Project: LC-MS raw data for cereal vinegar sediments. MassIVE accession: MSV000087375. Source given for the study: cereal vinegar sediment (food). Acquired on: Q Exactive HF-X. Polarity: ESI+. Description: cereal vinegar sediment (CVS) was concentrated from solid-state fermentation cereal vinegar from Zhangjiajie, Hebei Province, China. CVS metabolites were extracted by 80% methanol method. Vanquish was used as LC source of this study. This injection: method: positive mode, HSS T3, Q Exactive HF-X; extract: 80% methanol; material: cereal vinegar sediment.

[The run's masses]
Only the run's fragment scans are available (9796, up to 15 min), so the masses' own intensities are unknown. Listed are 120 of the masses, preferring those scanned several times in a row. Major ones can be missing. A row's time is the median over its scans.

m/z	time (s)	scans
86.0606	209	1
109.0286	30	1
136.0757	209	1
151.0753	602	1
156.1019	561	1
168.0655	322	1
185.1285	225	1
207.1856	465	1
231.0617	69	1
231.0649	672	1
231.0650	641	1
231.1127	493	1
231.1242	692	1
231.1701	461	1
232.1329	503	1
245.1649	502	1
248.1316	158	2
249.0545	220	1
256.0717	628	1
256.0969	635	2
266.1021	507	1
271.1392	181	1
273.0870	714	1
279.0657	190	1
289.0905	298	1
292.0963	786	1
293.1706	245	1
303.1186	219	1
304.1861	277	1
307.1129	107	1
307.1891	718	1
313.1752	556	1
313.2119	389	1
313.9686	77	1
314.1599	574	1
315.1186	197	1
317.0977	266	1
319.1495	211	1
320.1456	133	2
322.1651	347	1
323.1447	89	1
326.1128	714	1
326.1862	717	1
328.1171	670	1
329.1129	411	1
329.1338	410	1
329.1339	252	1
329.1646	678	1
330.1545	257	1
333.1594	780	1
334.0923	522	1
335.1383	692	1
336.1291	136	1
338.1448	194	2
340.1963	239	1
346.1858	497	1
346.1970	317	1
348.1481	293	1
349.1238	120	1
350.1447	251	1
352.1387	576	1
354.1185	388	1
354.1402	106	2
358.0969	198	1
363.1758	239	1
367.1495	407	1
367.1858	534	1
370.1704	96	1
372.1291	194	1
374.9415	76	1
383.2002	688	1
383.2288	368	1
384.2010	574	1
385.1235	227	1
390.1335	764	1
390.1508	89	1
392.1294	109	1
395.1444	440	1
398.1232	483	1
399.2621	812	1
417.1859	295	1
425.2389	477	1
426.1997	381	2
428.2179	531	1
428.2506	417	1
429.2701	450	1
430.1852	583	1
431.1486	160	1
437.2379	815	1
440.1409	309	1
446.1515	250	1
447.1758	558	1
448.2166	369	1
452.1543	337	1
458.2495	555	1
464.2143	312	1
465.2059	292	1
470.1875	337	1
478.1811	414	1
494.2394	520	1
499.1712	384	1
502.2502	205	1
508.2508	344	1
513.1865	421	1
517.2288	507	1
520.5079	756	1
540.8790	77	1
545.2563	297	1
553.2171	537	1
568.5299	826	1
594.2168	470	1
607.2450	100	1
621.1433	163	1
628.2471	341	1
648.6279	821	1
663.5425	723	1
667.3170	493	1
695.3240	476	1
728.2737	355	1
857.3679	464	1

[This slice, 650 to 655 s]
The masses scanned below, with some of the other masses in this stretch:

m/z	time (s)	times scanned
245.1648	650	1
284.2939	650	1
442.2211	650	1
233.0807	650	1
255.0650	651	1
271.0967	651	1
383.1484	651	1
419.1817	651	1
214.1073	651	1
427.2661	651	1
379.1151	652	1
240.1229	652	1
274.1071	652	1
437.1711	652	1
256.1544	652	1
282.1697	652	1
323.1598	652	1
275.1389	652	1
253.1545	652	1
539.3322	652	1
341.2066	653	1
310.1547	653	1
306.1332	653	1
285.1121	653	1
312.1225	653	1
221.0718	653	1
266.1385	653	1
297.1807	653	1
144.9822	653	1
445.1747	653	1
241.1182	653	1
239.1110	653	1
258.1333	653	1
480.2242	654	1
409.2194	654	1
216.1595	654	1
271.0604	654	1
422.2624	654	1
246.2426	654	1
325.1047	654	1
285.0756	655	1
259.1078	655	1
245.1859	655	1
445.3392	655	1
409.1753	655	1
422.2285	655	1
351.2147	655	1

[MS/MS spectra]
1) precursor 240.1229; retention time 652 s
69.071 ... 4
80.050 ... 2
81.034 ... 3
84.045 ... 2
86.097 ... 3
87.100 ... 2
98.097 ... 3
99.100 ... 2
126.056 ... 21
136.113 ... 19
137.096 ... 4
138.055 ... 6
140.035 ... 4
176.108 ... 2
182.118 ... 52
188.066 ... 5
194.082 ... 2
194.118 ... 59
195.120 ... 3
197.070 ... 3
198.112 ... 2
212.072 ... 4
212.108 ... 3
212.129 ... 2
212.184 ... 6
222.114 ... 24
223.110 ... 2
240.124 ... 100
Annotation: Ion formula C12H18NO4+; adduct and structure open. Estimated probability 1.00.
Peaks:
- 69.071 C5H9+
- 80.050 C5H6N+
- 81.034 C5H5O+
- 86.097 C5H12N+
- 98.097 C6H12N+
- 126.056 C6H8NO2+
- 136.113 C9H14N+
- 137.096 C9H13O+
- 138.055 C7H8NO2+
- 140.035 C6H6NO3+
- 182.118 C10H16NO2+
- 194.118 C11H16NO2+
- 222.114 C12H16NO3+
- 240.124 precursor

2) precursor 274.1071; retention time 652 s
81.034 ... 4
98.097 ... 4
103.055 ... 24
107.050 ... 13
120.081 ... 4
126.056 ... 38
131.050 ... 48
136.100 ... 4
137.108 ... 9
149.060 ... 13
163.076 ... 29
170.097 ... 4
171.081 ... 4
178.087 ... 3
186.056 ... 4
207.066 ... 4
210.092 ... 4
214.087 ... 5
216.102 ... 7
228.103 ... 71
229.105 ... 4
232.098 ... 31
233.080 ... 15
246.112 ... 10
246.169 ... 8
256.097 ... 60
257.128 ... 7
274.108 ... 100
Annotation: Ion formula C15H16NO4+; adduct and structure open. Estimated probability 1.00.
Peaks:
- 81.034 C5H5O+
- 103.055 C8H7+
- 107.050 C7H7O+
- 120.081 C8H10N+
- 126.056 C6H8NO2+
- 131.050 C9H7O+
- 149.060 C9H9O2+
- 163.076 C10H11O2+
- 170.097 C12H12N+
- 171.081 C12H11O+
- 178.087 C10H12NO2+
- 186.056 C11H8NO2+
- 207.066 C11H11O4+
- 210.092 C14H12NO+
- 214.087 C13H12NO2+
- 216.102 C13H14NO2+
- 228.103 C14H14NO2+
- 232.098 C13H14NO3+
- 256.097 C15H14NO3+
- 274.108 precursor

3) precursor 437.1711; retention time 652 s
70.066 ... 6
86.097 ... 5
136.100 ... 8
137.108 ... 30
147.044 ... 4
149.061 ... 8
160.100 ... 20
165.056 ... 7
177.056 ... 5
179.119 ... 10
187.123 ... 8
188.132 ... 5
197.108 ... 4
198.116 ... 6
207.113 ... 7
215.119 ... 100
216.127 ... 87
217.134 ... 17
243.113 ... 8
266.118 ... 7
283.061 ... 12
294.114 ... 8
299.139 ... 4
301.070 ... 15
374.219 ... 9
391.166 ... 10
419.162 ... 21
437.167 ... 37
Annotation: C24H25N2O6+; most likely C24H24N2O6 as [M+H]+. No structure assigned. Estimated probability 0.72.
Peaks:
- 70.066 C4H8N+
- 86.097 C5H12N+
- 137.108 C8H13N2+
- 147.044 C9H7O2+
- 149.061 C9H9O2+
- 160.100 C10H12N2+•
- 165.056 C9H9O3+
- 177.056 C10H9O3+
- 179.119 C10H15N2O+
- 187.123 C12H15N2+
- 197.108 C13H13N2+
- 207.113 C11H15N2O2+
- 215.119 C13H15N2O+
- 216.127 C13H16N2O+•
- 217.134 C13H17N2O+
- 243.113 C14H15N2O2+
- 266.118 C17H16NO2+
- 283.061 C16H11O5+
- 294.114 C18H16NO3+
- 391.166 C23H23N2O4+
- 419.162 C24H23N2O5+

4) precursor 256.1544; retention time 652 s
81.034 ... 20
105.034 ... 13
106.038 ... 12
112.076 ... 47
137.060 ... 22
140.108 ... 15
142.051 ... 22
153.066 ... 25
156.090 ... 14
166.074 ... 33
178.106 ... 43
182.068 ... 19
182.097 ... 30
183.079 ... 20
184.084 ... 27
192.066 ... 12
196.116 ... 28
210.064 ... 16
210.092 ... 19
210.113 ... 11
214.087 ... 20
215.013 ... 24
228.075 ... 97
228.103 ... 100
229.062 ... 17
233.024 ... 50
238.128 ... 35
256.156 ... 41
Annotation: Ion formula C13H22NO4+; adduct and structure open. A better scan would help confirm this.

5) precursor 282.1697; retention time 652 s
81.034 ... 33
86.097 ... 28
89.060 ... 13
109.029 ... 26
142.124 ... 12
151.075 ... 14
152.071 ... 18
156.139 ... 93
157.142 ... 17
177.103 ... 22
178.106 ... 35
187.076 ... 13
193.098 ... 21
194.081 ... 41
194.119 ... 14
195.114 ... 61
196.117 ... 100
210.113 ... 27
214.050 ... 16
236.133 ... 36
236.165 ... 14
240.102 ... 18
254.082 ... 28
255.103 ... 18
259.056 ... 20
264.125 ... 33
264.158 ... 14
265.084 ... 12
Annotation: C15H24NO4+; most likely C15H23NO4 as [M+H]+. No structure assigned.

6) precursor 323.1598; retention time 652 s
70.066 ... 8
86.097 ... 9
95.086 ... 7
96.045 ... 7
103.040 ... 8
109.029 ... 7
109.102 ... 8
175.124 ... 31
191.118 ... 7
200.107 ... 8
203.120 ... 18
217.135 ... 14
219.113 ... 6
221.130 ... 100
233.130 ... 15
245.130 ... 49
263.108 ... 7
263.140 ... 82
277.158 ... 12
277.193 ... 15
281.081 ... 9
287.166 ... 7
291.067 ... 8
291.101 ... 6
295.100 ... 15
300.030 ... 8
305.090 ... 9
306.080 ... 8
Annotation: Ion formula C16H23N2O5+; adduct and structure open. Estimated probability 0.99.
Peaks:
- 70.066 C4H8N+
- 86.097 C5H12N+
- 95.086 C7H11+
- 96.045 C5H6NO+
- 103.040 C4H7O3+
- 109.029 C6H5O2+
- 109.102 C8H13+
- 175.124 C11H15N2+
- 191.118 C11H15N2O+
- 200.107 C13H14NO+
- 203.120 C12H15N2O+
- 217.135 C13H17N2O+
- 219.113 C12H15N2O2+
- 221.130 C12H17N2O2+
- 233.130 C13H17N2O2+
- 245.130 C14H17N2O2+
- 263.140 C14H19N2O3+

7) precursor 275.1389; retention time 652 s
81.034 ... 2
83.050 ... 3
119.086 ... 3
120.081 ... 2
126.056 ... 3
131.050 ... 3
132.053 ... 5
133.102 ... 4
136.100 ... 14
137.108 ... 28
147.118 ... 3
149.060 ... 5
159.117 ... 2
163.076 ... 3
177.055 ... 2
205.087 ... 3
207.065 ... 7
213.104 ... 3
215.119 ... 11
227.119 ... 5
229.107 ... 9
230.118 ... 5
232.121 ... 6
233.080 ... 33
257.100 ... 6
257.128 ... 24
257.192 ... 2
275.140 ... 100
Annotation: Ion formula probably C15H19N2O3+. This spectrum alone may not be enough to confirm it. Estimated probability 0.58.
Peaks:
- 81.034 C5H5O+
- 83.050 C5H7O+
- 119.086 C9H11+
- 120.081 C8H10N+
- 126.056 C6H8NO2+
- 131.050 C9H7O+
- 133.102 C10H13+
- 136.100 C8H12N2+•
- 137.108 C8H13N2+
- 147.118 C11H15+
- 149.060 C9H9O2+
- 159.117 C12H15+
- 163.076 C10H11O2+
- 177.055 C10H9O3+
- 205.087 C12H13O3+
- 213.104 C13H13N2O+
- 215.119 C13H15N2O+
- 227.119 C14H15N2O+
- 230.118 C14H16NO2+
- 232.121 C13H16N2O2+•
- 275.140 precursor

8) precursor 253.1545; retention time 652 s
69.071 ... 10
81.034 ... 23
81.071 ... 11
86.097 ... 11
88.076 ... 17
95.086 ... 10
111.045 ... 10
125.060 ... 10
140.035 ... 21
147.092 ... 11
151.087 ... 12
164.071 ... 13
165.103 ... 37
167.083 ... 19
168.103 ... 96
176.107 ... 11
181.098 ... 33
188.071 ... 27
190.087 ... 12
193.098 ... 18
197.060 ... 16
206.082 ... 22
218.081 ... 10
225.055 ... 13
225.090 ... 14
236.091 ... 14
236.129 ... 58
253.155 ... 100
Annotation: Ion formula C13H21N2O3+; adduct and structure open. Estimated probability 0.94.
Peaks:
- 69.071 C5H9+
- 81.034 C5H5O+
- 81.071 C6H9+
- 86.097 C5H12N+
- 88.076 C4H10NO+
- 95.086 C7H11+
- 111.045 C6H7O2+
- 125.060 C7H9O2+
- 140.035 C6H6NO3+
- 147.092 C9H11N2+
- 151.087 C8H11N2O+
- 164.071 C9H10NO2+
- 165.103 C9H13N2O+
- 167.083 C8H11N2O2+
- 168.103 C9H14NO2+
- 176.107 C11H14NO+
- 181.098 C9H13N2O2+
- 190.087 C11H12NO2+
- 193.098 C10H13N2O2+
- 236.129 C13H18NO3+
- 253.155 precursor

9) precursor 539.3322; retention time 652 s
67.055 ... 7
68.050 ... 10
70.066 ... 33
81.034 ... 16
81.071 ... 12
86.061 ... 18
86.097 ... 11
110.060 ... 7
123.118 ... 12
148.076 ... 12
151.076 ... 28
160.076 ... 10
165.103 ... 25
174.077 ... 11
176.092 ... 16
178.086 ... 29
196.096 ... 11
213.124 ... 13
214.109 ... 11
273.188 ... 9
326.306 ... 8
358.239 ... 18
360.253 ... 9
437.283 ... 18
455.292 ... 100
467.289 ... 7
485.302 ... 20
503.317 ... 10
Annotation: Ion formula probably C28H47N2O8+. Estimated probability 0.77.
Peaks:
- 67.055 C5H7+
- 68.050 C4H6N+
- 70.066 C4H8N+
- 81.034 C5H5O+
- 81.071 C6H9+
- 86.061 C4H8NO+
- 86.097 C5H12N+
- 110.060 C6H8NO+
- 123.118 C9H15+
- 148.076 C9H10NO+
- 151.076 C9H11O2+
- 160.076 C10H10NO+
- 165.103 C9H13N2O+
- 174.077 C7H12NO4+
- 176.092 C7H14NO4+
- 178.086 C10H12NO2+
- 213.124 C10H17N2O3+
- 214.109 C10H16NO4+
- 326.306 C20H40NO2+
- 358.239 C22H32NO3+
- 437.283 C27H37N2O3+
- 455.292 C27H39N2O4+
- 485.302 C28H41N2O5+

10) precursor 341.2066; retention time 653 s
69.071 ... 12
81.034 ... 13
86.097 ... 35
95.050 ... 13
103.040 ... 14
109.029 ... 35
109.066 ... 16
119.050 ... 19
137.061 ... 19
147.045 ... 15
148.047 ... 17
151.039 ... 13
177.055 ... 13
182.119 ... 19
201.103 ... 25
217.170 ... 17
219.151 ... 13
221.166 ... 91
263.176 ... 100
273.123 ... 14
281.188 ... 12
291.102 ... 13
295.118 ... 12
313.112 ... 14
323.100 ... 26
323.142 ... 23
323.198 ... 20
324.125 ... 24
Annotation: Ion formula probably C17H29N2O5+. Estimated probability 0.56.
Peaks:
- 69.071 C5H9+
- 81.034 C5H5O+
- 86.097 C5H12N+
- 95.050 C6H7O+
- 103.040 C4H7O3+
- 109.029 C6H5O2+
- 109.066 C7H9O+
- 119.050 C8H7O+
- 137.061 C8H9O2+
- 147.045 C9H7O2+
- 151.039 C8H7O3+
- 177.055 C10H9O3+
- 182.119 C10H16NO2+
- 217.170 C14H21N2+
- 219.151 C13H19N2O+
- 221.166 C13H21N2O+
- 263.176 C15H23N2O2+
- 281.188 C15H25N2O3+
- 323.198 C17H27N2O4+

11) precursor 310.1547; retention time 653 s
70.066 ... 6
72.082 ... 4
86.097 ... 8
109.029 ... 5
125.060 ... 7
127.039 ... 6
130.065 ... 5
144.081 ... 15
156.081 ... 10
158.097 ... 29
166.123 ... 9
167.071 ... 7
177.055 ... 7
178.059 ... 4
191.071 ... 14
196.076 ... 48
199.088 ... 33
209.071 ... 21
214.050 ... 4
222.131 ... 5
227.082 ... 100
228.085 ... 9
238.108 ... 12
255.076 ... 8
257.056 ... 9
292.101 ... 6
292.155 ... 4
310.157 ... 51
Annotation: Formula candidates: C18H20N3O2+, score 0.68. If right, neutral C18H19N3O2, [M+H]+. Under C18H20N3O2+: fragments: 227.082 C13H11N2O2+, 209.071 C13H9N2O+, 199.088 C12H11N2O+, 196.076 C13H10NO+, 166.123 C10H16NO+, 158.097 C11H12N+, 156.081 C11H10N+, 144.081 C10H10N+, 130.065 C9H8N+, 125.060 C7H9O2+, 109.029 C6H5O2+, 86.097 C5H12N+, 72.082 C4H10N+, 70.066 C4H8N+. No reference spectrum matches.

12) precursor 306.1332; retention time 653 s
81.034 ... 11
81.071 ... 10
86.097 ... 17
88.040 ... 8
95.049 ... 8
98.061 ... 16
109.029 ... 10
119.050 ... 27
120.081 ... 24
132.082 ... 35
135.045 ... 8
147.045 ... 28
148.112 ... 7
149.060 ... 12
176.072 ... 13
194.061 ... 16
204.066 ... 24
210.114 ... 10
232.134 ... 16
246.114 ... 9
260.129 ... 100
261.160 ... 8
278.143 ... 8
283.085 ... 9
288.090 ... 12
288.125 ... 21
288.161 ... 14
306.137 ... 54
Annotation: C16H20NO5+; most likely C16H19NO5 as [M+H]+. No structure assigned. Estimated probability 0.83.
Peaks:
- 81.034 C5H5O+
- 81.071 C6H9+
- 86.097 C5H12N+
- 88.040 C3H6NO2+
- 95.049 C6H7O+
- 98.061 C5H8NO+
- 109.029 C6H5O2+
- 119.050 C8H7O+
- 120.081 C8H10N+
- 132.082 C9H10N+
- 135.045 C8H7O2+
- 147.045 C9H7O2+
- 148.112 C10H14N+
- 149.060 C9H9O2+
- 176.072 C10H10NO2+
- 194.061 C13H8NO+
- 204.066 C11H10NO3+
- 210.114 C11H16NO3+
- 232.134 C14H18NO2+
- 246.114 C14H16NO3+
- 260.129 C15H18NO3+
- 288.125 C16H18NO4+
- 306.137 precursor

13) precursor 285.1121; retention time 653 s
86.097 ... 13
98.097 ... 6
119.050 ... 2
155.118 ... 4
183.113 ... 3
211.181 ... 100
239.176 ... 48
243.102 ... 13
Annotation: Losses from the precursor: C2H2O to 243.102. By mass alone: 98.097 C6H12N+, 86.097 C5H12N+. No confident formula. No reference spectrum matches.

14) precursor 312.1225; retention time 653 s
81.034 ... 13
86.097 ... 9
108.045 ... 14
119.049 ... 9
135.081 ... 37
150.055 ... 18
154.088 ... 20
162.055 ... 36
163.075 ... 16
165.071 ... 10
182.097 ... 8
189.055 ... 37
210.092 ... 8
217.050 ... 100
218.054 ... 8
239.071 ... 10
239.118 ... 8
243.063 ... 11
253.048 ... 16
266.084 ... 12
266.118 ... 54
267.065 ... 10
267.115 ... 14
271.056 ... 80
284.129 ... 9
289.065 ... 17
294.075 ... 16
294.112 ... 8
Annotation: C18H18NO4+; most likely C18H17NO4 as [M+H]+. No structure assigned. Estimated probability 0.78.
Peaks:
- 81.034 C5H5O+
- 108.045 C6H6NO+
- 119.049 C8H7O+
- 135.081 C9H11O+
- 150.055 C8H8NO2+
- 162.055 C9H8NO2+
- 163.075 C10H11O2+
- 165.071 C13H9+
- 182.097 C13H12N+
- 189.055 C11H9O3+
- 210.092 C14H12NO+
- 217.050 C12H9O4+
- 239.071 C15H11O3+
- 266.118 C17H16NO2+
- 284.129 C17H18NO3+

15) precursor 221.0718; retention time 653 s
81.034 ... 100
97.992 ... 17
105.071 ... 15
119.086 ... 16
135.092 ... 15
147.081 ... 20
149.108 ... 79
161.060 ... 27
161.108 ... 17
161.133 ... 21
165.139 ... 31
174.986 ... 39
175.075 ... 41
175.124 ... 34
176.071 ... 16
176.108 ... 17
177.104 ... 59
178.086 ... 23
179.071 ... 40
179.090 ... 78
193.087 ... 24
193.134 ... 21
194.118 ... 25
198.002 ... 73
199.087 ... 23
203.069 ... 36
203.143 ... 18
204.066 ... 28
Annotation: By mass alone: 119.086 C9H11+, 105.071 C8H9+, 81.034 C5H5O+. No confident formula. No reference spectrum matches.

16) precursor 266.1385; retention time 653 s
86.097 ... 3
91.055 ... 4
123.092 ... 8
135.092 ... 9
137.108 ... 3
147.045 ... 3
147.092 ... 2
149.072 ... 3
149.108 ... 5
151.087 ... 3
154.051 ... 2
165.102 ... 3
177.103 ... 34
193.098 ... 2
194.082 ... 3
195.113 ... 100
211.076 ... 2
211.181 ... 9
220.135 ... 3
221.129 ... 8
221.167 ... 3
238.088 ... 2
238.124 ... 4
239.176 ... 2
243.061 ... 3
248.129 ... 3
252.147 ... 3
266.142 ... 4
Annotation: Ion formula probably C14H20NO4+. This spectrum alone may not be enough to confirm it. Some main peaks are unassigned, so the spectrum may be mixed.

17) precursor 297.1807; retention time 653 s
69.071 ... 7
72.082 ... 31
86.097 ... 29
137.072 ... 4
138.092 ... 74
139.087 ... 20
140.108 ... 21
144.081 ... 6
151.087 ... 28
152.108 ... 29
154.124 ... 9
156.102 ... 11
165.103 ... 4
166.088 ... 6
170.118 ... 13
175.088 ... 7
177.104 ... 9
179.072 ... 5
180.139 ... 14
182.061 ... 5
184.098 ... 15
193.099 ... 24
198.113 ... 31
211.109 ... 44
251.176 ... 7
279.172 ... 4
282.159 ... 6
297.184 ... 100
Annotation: Ion formula probably C15H25N2O4+. Estimated probability 0.84.
Peaks:
- 69.071 C5H9+
- 72.082 C4H10N+
- 86.097 C5H12N+
- 137.072 C7H9N2O+
- 138.092 C8H12NO+
- 139.087 C7H11N2O+
- 140.108 C8H14NO+
- 144.081 C10H10N+
- 151.087 C8H11N2O+
- 152.108 C9H14NO+
- 154.124 C9H16NO+
- 156.102 C8H14NO2+
- 165.103 C9H13N2O+
- 166.088 C9H12NO2+
- 170.118 C9H16NO2+
- 177.104 C10H13N2O+
- 179.072 C10H11O3+
- 180.139 C11H18NO+
- 184.098 C9H14NO3+
- 193.099 C10H13N2O2+
- 198.113 C10H16NO3+
- 211.109 C10H15N2O3+
- 251.176 C14H23N2O2+
- 279.172 C15H23N2O3+
- 297.184 precursor

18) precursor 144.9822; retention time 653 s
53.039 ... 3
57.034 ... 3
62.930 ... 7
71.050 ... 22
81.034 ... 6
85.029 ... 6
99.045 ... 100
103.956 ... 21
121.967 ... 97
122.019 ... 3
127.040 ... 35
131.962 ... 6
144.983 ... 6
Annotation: Reads as inorganic or metal-containing ion. A better scan would help confirm this. Estimated probability 0.78.

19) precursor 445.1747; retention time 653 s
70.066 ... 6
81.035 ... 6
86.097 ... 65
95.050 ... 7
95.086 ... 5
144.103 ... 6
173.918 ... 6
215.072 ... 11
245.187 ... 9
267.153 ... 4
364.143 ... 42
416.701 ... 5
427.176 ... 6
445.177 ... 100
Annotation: By mass alone: 144.103 C7H14NO2+, 95.086 C7H11+, 95.050 C6H7O+, 86.097 C5H12N+, 70.066 C4H8N+. Commonly read as 86.097 (leucine or isoleucine immonium), though other structures fit. Formula candidates: C18H29N4O7S+, score 0.10. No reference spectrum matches.

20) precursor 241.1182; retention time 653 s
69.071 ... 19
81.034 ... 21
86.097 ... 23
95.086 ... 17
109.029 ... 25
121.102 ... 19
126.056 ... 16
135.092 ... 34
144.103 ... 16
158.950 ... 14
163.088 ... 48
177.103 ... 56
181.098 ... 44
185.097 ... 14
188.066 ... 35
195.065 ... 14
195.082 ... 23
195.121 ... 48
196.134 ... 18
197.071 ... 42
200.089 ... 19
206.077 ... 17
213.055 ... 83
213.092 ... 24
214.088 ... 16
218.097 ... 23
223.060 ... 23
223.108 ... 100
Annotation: Ion formula probably C11H17N2O4+. May be an in-source fragment. Estimated probability 0.85.
Peaks:
- 69.071 C5H9+
- 81.034 C5H5O+
- 86.097 C5H12N+
- 95.086 C7H11+
- 109.029 C6H5O2+
- 121.102 C9H13+
- 126.056 C6H8NO2+
- 135.092 C8H11N2+
- 144.103 C7H14NO2+
- 163.088 C9H11N2O+
- 177.103 C10H13N2O+
- 181.098 C9H13N2O2+
- 223.108 C11H15N2O3+

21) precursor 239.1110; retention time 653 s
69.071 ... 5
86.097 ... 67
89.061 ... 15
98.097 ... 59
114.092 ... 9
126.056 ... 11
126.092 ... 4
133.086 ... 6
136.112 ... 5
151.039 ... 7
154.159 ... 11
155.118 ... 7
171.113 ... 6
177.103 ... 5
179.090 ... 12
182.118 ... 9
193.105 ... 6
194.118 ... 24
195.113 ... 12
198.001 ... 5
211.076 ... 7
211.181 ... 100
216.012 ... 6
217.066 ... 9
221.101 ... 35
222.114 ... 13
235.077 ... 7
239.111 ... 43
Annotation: Losses from the precursor: H2O to 221.101, C2H4O2 to 179.090. By mass alone: 126.056 C6H8NO2+, 114.092 C6H12NO+, 89.061 C4H9O2+, 86.097 C5H12N+, 69.071 C5H9+. Commonly read as 89.061 (polyethylene glycol unit), 86.097 (leucine or isoleucine immonium), though other structures fit. No confident formula. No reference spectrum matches.

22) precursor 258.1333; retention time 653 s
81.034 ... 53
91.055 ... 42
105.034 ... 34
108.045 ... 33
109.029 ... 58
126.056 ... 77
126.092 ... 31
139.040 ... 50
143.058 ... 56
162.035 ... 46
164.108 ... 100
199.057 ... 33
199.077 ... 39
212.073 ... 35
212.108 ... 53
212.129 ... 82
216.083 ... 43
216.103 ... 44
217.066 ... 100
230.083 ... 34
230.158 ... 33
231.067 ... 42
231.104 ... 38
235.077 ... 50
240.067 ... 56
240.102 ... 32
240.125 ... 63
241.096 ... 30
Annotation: Ion formula probably C12H20NO5+.

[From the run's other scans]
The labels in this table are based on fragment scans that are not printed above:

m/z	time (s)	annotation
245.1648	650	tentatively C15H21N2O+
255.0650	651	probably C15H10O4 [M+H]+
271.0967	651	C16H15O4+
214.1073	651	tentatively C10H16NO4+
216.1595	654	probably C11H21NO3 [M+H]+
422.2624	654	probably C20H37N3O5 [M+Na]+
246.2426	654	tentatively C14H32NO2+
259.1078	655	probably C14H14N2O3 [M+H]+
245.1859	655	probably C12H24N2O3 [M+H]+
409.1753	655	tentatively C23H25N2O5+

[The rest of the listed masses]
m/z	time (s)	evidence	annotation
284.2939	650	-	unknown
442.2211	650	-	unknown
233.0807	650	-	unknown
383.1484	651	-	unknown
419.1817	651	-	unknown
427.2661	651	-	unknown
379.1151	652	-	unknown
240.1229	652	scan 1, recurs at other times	C12H18NO4+ (perhaps background, or a peak's tail)
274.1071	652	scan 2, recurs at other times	C15H16NO4+ (perhaps background, or a peak's tail)
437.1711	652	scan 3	probably C24H24N2O6 [M+H]+
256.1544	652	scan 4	probably C13H22NO4+
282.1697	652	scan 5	probably C15H23NO4 [M+H]+
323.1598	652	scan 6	C16H23N2O5+
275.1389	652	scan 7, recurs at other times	tentatively C15H19N2O3+ (perhaps background, or a peak's tail)
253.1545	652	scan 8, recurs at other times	C13H21N2O3+ (perhaps background, or a peak's tail)
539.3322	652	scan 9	tentatively C28H47N2O8+
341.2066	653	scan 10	tentatively C17H29N2O5+
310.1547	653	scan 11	unknown
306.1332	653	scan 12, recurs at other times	probably C16H19NO5 [M+H]+ (perhaps background, or a peak's tail)
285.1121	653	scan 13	unknown
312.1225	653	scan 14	probably C18H17NO4 [M+H]+
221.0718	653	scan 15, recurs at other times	unknown (perhaps background, or a peak's tail)
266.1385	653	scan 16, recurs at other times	tentatively C14H20NO4+ (the spectrum may be mixed) (perhaps background, or a peak's tail)
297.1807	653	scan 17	tentatively C15H25N2O4+
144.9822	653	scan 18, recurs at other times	probably an inorganic or metal-containing ion (perhaps background, or a peak's tail)
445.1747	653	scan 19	unknown
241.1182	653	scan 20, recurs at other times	tentatively C11H17N2O4+ (perhaps background, or a peak's tail)
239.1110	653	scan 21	unknown
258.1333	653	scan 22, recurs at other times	tentatively C12H20NO5+ (perhaps background, or a peak's tail)
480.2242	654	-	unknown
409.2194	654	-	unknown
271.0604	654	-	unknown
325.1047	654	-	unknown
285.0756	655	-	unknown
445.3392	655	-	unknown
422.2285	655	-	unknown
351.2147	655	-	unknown